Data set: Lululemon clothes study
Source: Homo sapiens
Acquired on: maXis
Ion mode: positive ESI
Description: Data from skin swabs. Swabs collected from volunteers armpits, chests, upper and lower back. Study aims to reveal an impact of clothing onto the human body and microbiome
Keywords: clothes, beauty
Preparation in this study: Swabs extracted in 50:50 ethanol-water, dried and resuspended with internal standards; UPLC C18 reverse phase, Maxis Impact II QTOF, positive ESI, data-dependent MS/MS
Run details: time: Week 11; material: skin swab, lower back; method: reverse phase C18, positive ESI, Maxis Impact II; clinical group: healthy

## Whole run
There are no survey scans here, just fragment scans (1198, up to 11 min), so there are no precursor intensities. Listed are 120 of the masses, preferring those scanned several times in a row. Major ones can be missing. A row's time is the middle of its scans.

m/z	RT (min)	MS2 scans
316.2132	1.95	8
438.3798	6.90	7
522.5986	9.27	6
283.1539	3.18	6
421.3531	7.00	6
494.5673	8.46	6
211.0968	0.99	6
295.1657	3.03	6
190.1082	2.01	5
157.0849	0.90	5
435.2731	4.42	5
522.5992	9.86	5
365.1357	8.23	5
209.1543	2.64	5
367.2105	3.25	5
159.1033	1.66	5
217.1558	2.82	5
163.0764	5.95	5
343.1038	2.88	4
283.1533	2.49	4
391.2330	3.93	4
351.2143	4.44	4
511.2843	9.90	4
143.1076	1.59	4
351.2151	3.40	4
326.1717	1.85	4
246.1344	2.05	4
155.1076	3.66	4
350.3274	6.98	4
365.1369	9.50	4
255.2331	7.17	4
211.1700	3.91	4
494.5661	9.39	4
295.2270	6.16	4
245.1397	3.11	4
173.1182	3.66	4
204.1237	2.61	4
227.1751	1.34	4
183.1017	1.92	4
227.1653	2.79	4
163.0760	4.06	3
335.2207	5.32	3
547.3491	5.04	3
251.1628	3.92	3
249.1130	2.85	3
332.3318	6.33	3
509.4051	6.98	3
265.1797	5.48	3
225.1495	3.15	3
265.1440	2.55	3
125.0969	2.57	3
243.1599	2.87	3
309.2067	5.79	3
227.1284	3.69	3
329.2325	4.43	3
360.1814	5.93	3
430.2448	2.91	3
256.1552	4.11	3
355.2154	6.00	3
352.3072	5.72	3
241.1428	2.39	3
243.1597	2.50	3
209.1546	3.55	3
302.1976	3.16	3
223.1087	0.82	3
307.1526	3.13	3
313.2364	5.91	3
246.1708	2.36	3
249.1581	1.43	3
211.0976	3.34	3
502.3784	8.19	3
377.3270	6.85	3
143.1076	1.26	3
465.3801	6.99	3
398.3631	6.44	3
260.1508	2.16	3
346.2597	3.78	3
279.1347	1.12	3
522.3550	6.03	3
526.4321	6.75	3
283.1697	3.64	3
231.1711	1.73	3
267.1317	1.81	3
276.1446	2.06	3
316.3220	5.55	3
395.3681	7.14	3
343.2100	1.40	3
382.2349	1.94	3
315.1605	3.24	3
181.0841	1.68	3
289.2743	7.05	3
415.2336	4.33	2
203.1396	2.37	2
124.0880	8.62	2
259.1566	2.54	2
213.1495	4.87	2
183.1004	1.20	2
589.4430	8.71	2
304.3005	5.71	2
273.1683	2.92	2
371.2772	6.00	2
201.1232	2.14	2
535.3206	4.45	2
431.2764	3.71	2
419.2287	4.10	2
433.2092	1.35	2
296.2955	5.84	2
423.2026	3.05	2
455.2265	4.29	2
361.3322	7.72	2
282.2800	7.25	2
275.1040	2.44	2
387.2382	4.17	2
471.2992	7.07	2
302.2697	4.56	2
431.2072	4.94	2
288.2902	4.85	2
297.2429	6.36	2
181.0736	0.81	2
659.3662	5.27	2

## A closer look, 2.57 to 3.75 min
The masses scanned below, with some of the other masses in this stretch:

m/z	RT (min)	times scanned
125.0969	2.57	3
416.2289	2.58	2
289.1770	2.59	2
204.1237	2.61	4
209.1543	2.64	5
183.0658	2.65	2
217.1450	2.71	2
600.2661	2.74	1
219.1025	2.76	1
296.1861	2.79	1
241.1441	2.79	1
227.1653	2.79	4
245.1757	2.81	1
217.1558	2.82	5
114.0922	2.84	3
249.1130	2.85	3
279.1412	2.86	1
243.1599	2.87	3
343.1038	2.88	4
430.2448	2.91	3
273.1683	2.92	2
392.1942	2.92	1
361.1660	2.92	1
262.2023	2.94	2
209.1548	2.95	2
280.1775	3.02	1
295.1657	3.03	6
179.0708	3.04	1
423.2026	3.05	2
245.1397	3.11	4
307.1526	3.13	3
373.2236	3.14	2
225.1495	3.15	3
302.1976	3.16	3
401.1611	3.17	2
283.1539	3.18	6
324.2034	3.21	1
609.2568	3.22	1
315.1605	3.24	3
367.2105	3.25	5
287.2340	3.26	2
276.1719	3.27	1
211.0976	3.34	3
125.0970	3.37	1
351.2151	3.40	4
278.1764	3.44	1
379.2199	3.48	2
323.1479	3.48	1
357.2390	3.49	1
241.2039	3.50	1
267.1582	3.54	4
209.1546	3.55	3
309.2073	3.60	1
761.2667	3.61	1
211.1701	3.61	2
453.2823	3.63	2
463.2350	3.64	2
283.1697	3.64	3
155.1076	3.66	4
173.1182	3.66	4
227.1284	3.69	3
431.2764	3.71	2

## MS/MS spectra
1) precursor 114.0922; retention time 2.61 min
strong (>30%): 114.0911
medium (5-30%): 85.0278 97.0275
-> The ion is C6H12NO+. A better scan would help confirm this.

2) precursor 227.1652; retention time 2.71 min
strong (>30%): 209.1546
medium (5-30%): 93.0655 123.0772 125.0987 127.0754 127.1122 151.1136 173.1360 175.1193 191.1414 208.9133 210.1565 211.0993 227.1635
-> Best ion formula, uncertain: C13H23O3+. Confidence 0.59.
Peak formulas, by exact mass: m/z 127.0754 C7H11O2+ | m/z 127.1122 C8H15O+ | m/z 151.1136 C10H15O+ (C3H8O2 lost) | m/z 191.1414 C13H19O+ (2 H2O lost) | m/z 209.1546 C13H21O2+ (H2O lost) | m/z 227.1635 C13H23O3+ precursor

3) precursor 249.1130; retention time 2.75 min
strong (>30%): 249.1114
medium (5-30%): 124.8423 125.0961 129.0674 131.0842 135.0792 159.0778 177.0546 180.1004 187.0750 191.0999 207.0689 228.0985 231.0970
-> Best ion formula, uncertain: C14H17O4+. A better scan would help confirm this.

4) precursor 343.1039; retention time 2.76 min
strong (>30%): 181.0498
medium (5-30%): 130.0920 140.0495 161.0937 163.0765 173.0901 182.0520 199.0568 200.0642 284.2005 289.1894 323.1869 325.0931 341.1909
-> Best ion formula, uncertain: C15H19O9+. A better scan would help confirm this. Confidence 0.80.
Peak formulas, by exact mass: m/z 163.0765 C10H11O2+ | m/z 181.0498 C9H9O4+ | m/z 325.0931 C15H17O8+ (H2O lost)

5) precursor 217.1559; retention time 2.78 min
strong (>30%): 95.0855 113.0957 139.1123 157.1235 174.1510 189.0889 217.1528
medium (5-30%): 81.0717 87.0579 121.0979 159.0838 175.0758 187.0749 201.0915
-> Best ion formula, uncertain: C10H21N2O3+. Confidence 0.77.
Peak formulas, by exact mass: m/z 81.0717 C6H9+ | m/z 95.0855 C7H11+ | m/z 113.0957 C7H13O+ | m/z 121.0979 C4H13N2O2+ (C6H8O lost) | m/z 139.1123 C9H15O+ (CH6N2O2 lost) | m/z 157.1235 C9H17O2+ (CH4N2O lost) | m/z 174.1510 C9H20NO2+ (HNCO lost) | m/z 217.1528 C10H21N2O3+ precursor

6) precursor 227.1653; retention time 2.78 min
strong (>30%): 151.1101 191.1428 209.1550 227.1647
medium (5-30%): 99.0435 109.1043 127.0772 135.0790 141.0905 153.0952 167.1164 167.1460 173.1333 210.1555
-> Best ion formula, uncertain: C13H23O3+. Confidence 0.81.
Peak formulas, by exact mass: m/z 99.0435 C5H7O2+ | m/z 127.0772 C7H11O2+ | m/z 141.0905 C8H13O2+ (C5H10O lost) | m/z 151.1101 C10H15O+ (C3H8O2 lost) | m/z 173.1333 C13H17+ (3 H2O lost) | m/z 191.1428 C13H19O+ (2 H2O lost) | m/z 209.1550 C13H21O2+ (H2O lost) | m/z 227.1647 C13H23O3+ precursor

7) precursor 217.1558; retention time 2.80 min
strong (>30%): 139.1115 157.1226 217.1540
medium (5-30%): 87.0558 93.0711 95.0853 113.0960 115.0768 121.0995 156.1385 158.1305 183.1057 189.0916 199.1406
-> Best ion formula, uncertain: C10H21N2O3+. Confidence 0.72.
Peak formulas, by exact mass: m/z 87.0558 C3H7N2O+ | m/z 93.0711 C7H9+ | m/z 95.0853 C7H11+ | m/z 113.0960 C7H13O+ | m/z 115.0768 C6H11O2+ | m/z 121.0995 C9H13+ | m/z 139.1115 C9H15O+ (CH6N2O2 lost) | m/z 156.1385 C9H18NO+ (CH3NO2 lost) | m/z 157.1226 C9H17O2+ (CH4N2O lost) | m/z 217.1540 C10H21N2O3+ precursor

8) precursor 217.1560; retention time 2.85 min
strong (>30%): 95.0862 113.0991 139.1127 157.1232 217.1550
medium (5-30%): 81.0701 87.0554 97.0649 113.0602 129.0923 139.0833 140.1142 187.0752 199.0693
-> Best ion formula, uncertain: C10H21N2O3+. A better scan would help confirm this. Confidence 0.71.
Peak formulas, by exact mass: m/z 81.0701 C6H9+ | m/z 87.0554 C3H7N2O+ | m/z 95.0862 C7H11+ | m/z 97.0649 C6H9O+ | m/z 113.0602 C6H9O2+ | m/z 129.0923 C7H13O2+ (C3H8N2O lost) | m/z 139.1127 C9H15O+ (CH6N2O2 lost) | m/z 157.1232 C9H17O2+ (CH4N2O lost) | m/z 217.1550 C10H21N2O3+ precursor

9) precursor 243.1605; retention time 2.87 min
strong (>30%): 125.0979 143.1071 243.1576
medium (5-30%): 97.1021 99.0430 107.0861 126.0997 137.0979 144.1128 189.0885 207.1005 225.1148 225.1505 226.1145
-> Ion C13H23O4+, likely [M+H]+ of C13H22O4; structure open. A better scan would help confirm this. Confidence 0.80.
Peak formulas, by exact mass: m/z 97.1021 C7H13+ | m/z 99.0430 C5H7O2+ | m/z 107.0861 C8H11+ | m/z 125.0979 C8H13O+ | m/z 137.0979 C9H13O+ | m/z 143.1071 C8H15O2+ | m/z 225.1505 C13H21O3+ (H2O lost) | m/z 243.1576 C13H23O4+ precursor

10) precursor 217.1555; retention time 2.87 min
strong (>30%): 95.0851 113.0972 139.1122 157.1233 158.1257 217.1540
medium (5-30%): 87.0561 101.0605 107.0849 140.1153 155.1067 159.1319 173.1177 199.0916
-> Best ion formula, uncertain: C10H21N2O3+. Confidence 0.72.
Peak formulas, by exact mass: m/z 87.0561 C3H7N2O+ | m/z 95.0851 C7H11+ | m/z 101.0605 C5H9O2+ | m/z 107.0849 C8H11+ | m/z 113.0972 C7H13O+ | m/z 139.1122 C9H15O+ (CH6N2O2 lost) | m/z 155.1067 C9H15O2+ (CH6N2O lost) | m/z 157.1233 C9H17O2+ (CH4N2O lost) | m/z 173.1177 C9H17O3+ (CH4N2 lost) | m/z 217.1540 C10H21N2O3+ precursor

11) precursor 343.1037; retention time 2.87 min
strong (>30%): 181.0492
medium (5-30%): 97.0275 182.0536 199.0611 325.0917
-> The ion is C15H19O9+. Confidence 1.00.
Peak formulas, by exact mass: m/z 97.0275 C5H5O2+ | m/z 181.0492 C9H9O4+ | m/z 199.0611 C9H11O5+ | m/z 325.0917 C15H17O8+ (H2O lost)

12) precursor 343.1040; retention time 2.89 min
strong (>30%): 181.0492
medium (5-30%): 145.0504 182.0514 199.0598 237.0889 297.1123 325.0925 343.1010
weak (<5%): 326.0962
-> Best ion formula, uncertain: C15H19O9+. Confidence 0.67.
Peak formulas, by exact mass: m/z 145.0504 C6H9O4+ | m/z 181.0492 C9H9O4+ | m/z 199.0598 C9H11O5+ | m/z 325.0925 C15H17O8+ (H2O lost) | m/z 343.1010 C15H19O9+ precursor

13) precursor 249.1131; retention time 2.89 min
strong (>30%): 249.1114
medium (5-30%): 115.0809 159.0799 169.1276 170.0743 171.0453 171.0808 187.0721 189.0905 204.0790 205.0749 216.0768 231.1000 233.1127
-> Best ion formula, uncertain: C14H17O4+.

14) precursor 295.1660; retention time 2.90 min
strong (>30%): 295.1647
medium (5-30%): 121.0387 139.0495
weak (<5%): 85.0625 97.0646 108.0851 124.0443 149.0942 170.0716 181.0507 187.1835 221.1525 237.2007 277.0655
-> Ion C15H23N2O4+, likely [M+H]+ of C15H22N2O4; structure open. A better scan would help confirm this. Confidence 0.79.
Peak formulas, by exact mass: m/z 97.0646 C6H9O+ | m/z 121.0387 C6H5N2O+ | m/z 139.0495 C6H7N2O2+ | m/z 181.0507 C9H9O4+ | m/z 221.1525 C14H21O2+ (CH2N2O2 lost) | m/z 295.1647 C15H23N2O4+ precursor

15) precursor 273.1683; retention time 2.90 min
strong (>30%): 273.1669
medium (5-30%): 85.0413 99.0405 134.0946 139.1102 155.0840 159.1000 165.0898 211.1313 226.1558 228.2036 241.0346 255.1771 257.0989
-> Low-mass fragments fit 85.0413 C3H5N2O+. No confident formula. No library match.

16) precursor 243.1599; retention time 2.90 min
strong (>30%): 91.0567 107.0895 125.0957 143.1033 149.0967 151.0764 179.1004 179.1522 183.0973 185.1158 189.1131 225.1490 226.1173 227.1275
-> Best ion formula, uncertain: C13H23O4+. A better scan would help confirm this. Some main peaks are unassigned, so the spectrum may be mixed.

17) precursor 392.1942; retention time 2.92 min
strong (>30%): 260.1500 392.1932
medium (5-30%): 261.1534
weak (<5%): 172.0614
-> Ion C18H26N5O5+, likely [M+H]+ of C18H25N5O5; structure open. Confidence 0.94. Class: Purine nucleosides.
Ranked candidates for C18H25N5O5 [M+H]+: CCCCCC(O)c1cnc2c3ncn(C4OC(CO)C(O)C4O)c3ncn12 (in silico), p=0.19 | CCCCCC(O)C#Cc1nc(N)c2ncn(C3OC(CO)C(O)C3O)c2n1, p=0.12 | something else, p=0.69

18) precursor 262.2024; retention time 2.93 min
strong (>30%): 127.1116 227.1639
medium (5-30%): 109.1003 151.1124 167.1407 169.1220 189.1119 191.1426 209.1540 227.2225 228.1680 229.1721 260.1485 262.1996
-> Ion C13H28NO4+, likely [M+NH4]+ of C13H24O4; structure open. Confidence 0.95.
Peak formulas, by exact mass: m/z 109.1003 C8H13+ | m/z 127.1116 C8H15O+ | m/z 151.1124 C10H15O+ | m/z 169.1220 C10H17O2+ | m/z 189.1119 C9H17O4+ (C4H11N lost) | m/z 191.1426 C13H19O+ | m/z 209.1540 C13H21O2+ (2 H2O + NH3 lost) | m/z 227.1639 C13H23O3+ (H2O + NH3 lost) | m/z 262.1996 C13H28NO4+ precursor

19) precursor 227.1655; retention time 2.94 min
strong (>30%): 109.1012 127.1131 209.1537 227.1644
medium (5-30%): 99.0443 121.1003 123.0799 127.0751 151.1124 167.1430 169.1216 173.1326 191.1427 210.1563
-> The ion is C13H23O3+. Confidence 1.00.
Peak formulas, by exact mass: m/z 99.0443 C5H7O2+ | m/z 109.1012 C8H13+ | m/z 121.1003 C9H13+ | m/z 123.0799 C8H11O+ | m/z 127.0751 C7H11O2+ | m/z 127.1131 C8H15O+ | m/z 151.1124 C10H15O+ (C3H8O2 lost) | m/z 167.1430 C11H19O+ (C2H4O2 lost) | m/z 169.1216 C10H17O2+ (C3H6O lost) | m/z 173.1326 C13H17+ (3 H2O lost) | m/z 191.1427 C13H19O+ (2 H2O lost) | m/z 209.1537 C13H21O2+ (H2O lost) | m/z 227.1644 C13H23O3+ precursor

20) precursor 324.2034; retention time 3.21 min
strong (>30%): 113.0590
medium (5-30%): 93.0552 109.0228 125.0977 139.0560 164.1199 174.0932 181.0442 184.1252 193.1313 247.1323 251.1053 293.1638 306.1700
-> Precursor loses CH5N to 293.1638. Low-mass fragments fit 125.0977 C8H13O+. No confident formula. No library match.

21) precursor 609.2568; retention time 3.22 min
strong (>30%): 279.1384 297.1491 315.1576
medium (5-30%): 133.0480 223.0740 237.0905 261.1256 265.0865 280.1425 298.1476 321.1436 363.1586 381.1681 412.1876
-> Ion C30H41O13+, likely [M+H]+ of C30H40O13; structure open. Confidence 0.94.
Peak formulas, by exact mass: m/z 133.0480 C5H9O4+ | m/z 223.0740 C15H11O2+ | m/z 237.0905 C16H13O2+ | m/z 261.1256 C19H17O+ | m/z 265.0865 C17H13O3+ | m/z 279.1384 C19H19O2+ | m/z 297.1491 C19H21O3+ | m/z 315.1576 C19H23O4+ | m/z 381.1681 C23H25O5+

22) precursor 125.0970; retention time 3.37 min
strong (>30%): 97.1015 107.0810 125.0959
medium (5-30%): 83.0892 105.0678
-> Ion C8H13O+, likely [M+H]+ of C8H12O; structure open.

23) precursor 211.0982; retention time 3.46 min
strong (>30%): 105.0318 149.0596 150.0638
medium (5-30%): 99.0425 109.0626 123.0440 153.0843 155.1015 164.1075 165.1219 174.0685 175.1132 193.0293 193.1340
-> Best ion formula, uncertain: C11H15O4+. A better scan would help confirm this.

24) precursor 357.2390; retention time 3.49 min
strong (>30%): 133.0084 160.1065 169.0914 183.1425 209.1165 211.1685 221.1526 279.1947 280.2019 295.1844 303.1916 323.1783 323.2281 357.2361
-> Precursor loses C6H6 to 279.1947. No confident formula. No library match.

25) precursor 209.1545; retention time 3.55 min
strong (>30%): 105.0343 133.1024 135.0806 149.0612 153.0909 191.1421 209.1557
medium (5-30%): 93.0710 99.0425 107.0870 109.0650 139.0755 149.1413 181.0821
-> Best ion formula, uncertain: C13H21O2+. Confidence 0.85.
Ranked candidates for C13H20O2 [M+H]+: CC(=O)C=CC12OC1(C)CCCC2(C)C, p=0.19 | something else, p=0.81
Peak formulas, by exact mass: m/z 93.0710 C7H9+ | m/z 99.0425 C5H7O2+ | m/z 105.0343 C7H5O+ | m/z 107.0870 C8H11+ | m/z 109.0650 C7H9O+ | m/z 133.1024 C10H13+ (C3H8O2 lost) | m/z 135.0806 C9H11O+ (C4H10O lost) | m/z 139.0755 C8H11O2+ (C5H10 lost) | m/z 153.0909 C9H13O2+ (C4H8 lost) | m/z 191.1421 C13H19O+ (H2O lost) | m/z 209.1557 C13H21O2+ precursor

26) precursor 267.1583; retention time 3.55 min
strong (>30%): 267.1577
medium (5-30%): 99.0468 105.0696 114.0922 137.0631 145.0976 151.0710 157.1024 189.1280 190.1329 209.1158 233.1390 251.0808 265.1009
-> Best ion formula, uncertain: C15H23O4+.

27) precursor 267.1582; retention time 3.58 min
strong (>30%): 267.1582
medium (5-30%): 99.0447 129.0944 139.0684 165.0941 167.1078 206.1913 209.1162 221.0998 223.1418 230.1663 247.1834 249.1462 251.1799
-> Best ion formula, uncertain: C15H23O4+.

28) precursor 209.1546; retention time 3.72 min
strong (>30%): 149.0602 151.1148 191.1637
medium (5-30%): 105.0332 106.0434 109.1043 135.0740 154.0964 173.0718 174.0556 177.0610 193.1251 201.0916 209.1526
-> Best ion formula, uncertain: C13H21O2+. A better scan would help confirm this. Some main peaks are unassigned, so the spectrum may be mixed.

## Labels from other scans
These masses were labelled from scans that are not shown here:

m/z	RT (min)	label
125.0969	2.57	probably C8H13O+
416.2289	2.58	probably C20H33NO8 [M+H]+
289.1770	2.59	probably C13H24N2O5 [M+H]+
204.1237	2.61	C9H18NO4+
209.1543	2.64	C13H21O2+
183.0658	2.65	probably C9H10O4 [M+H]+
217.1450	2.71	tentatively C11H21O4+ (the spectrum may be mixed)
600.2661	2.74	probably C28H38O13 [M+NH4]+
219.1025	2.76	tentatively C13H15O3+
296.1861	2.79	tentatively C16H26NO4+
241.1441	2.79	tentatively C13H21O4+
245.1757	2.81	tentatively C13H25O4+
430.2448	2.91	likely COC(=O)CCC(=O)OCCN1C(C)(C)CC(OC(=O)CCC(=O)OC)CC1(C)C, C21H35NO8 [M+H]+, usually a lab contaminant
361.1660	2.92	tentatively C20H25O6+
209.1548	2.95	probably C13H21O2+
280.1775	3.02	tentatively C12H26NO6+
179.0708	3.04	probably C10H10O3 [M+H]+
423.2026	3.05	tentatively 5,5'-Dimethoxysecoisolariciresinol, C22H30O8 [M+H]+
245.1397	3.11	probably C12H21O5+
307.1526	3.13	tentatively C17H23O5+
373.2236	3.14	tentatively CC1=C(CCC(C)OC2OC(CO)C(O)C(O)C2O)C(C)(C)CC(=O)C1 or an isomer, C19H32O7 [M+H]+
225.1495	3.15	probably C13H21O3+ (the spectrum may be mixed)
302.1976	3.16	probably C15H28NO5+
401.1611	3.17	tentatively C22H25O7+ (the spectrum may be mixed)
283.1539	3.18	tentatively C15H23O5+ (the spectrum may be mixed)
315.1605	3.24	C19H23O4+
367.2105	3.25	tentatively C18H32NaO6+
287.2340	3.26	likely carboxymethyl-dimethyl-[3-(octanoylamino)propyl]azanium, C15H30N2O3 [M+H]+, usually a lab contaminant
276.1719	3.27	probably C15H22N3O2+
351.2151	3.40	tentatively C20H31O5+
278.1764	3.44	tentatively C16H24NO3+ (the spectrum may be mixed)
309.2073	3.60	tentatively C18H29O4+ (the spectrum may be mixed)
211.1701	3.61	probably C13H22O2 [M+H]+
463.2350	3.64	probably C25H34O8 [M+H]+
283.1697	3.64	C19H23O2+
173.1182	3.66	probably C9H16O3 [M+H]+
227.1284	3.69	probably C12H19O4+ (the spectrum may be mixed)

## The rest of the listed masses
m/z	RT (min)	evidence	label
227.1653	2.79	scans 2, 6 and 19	tentatively C13H23O3+
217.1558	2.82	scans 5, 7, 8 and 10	tentatively C10H21N2O3+
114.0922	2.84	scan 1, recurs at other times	probably C6H12NO+ (perhaps background, or a peak's tail)
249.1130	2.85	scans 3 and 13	tentatively C14H17O4+
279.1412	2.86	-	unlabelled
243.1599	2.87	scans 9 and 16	probably C13H22O4 [M+H]+
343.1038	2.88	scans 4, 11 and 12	tentatively C15H19O9+
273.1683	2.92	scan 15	unlabelled
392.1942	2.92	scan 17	probably C18H25N5O5 [M+H]+
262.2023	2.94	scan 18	probably C13H24O4 [M+NH4]+
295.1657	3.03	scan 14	probably C15H22N2O4 [M+H]+
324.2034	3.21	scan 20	unlabelled
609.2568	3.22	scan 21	probably C30H40O13 [M+H]+
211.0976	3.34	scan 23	tentatively C11H15O4+
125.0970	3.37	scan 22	probably C8H12O [M+H]+
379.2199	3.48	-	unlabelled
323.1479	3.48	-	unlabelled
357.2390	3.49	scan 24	unlabelled
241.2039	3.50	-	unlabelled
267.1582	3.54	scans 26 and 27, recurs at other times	tentatively C15H23O4+ (perhaps background, or a peak's tail)
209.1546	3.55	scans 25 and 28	tentatively C13H21O2+
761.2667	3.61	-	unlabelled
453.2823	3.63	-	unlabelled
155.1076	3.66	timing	probably [M+H-H2O]+ of the molecule that gives 173.1182 (C9H16O3)
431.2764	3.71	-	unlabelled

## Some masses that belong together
- At 3.66 min, 2 masses probably come from one molecule, C9H16O3: 173.1182 [M+H]+ and 155.1076 [M+H-H2O]+.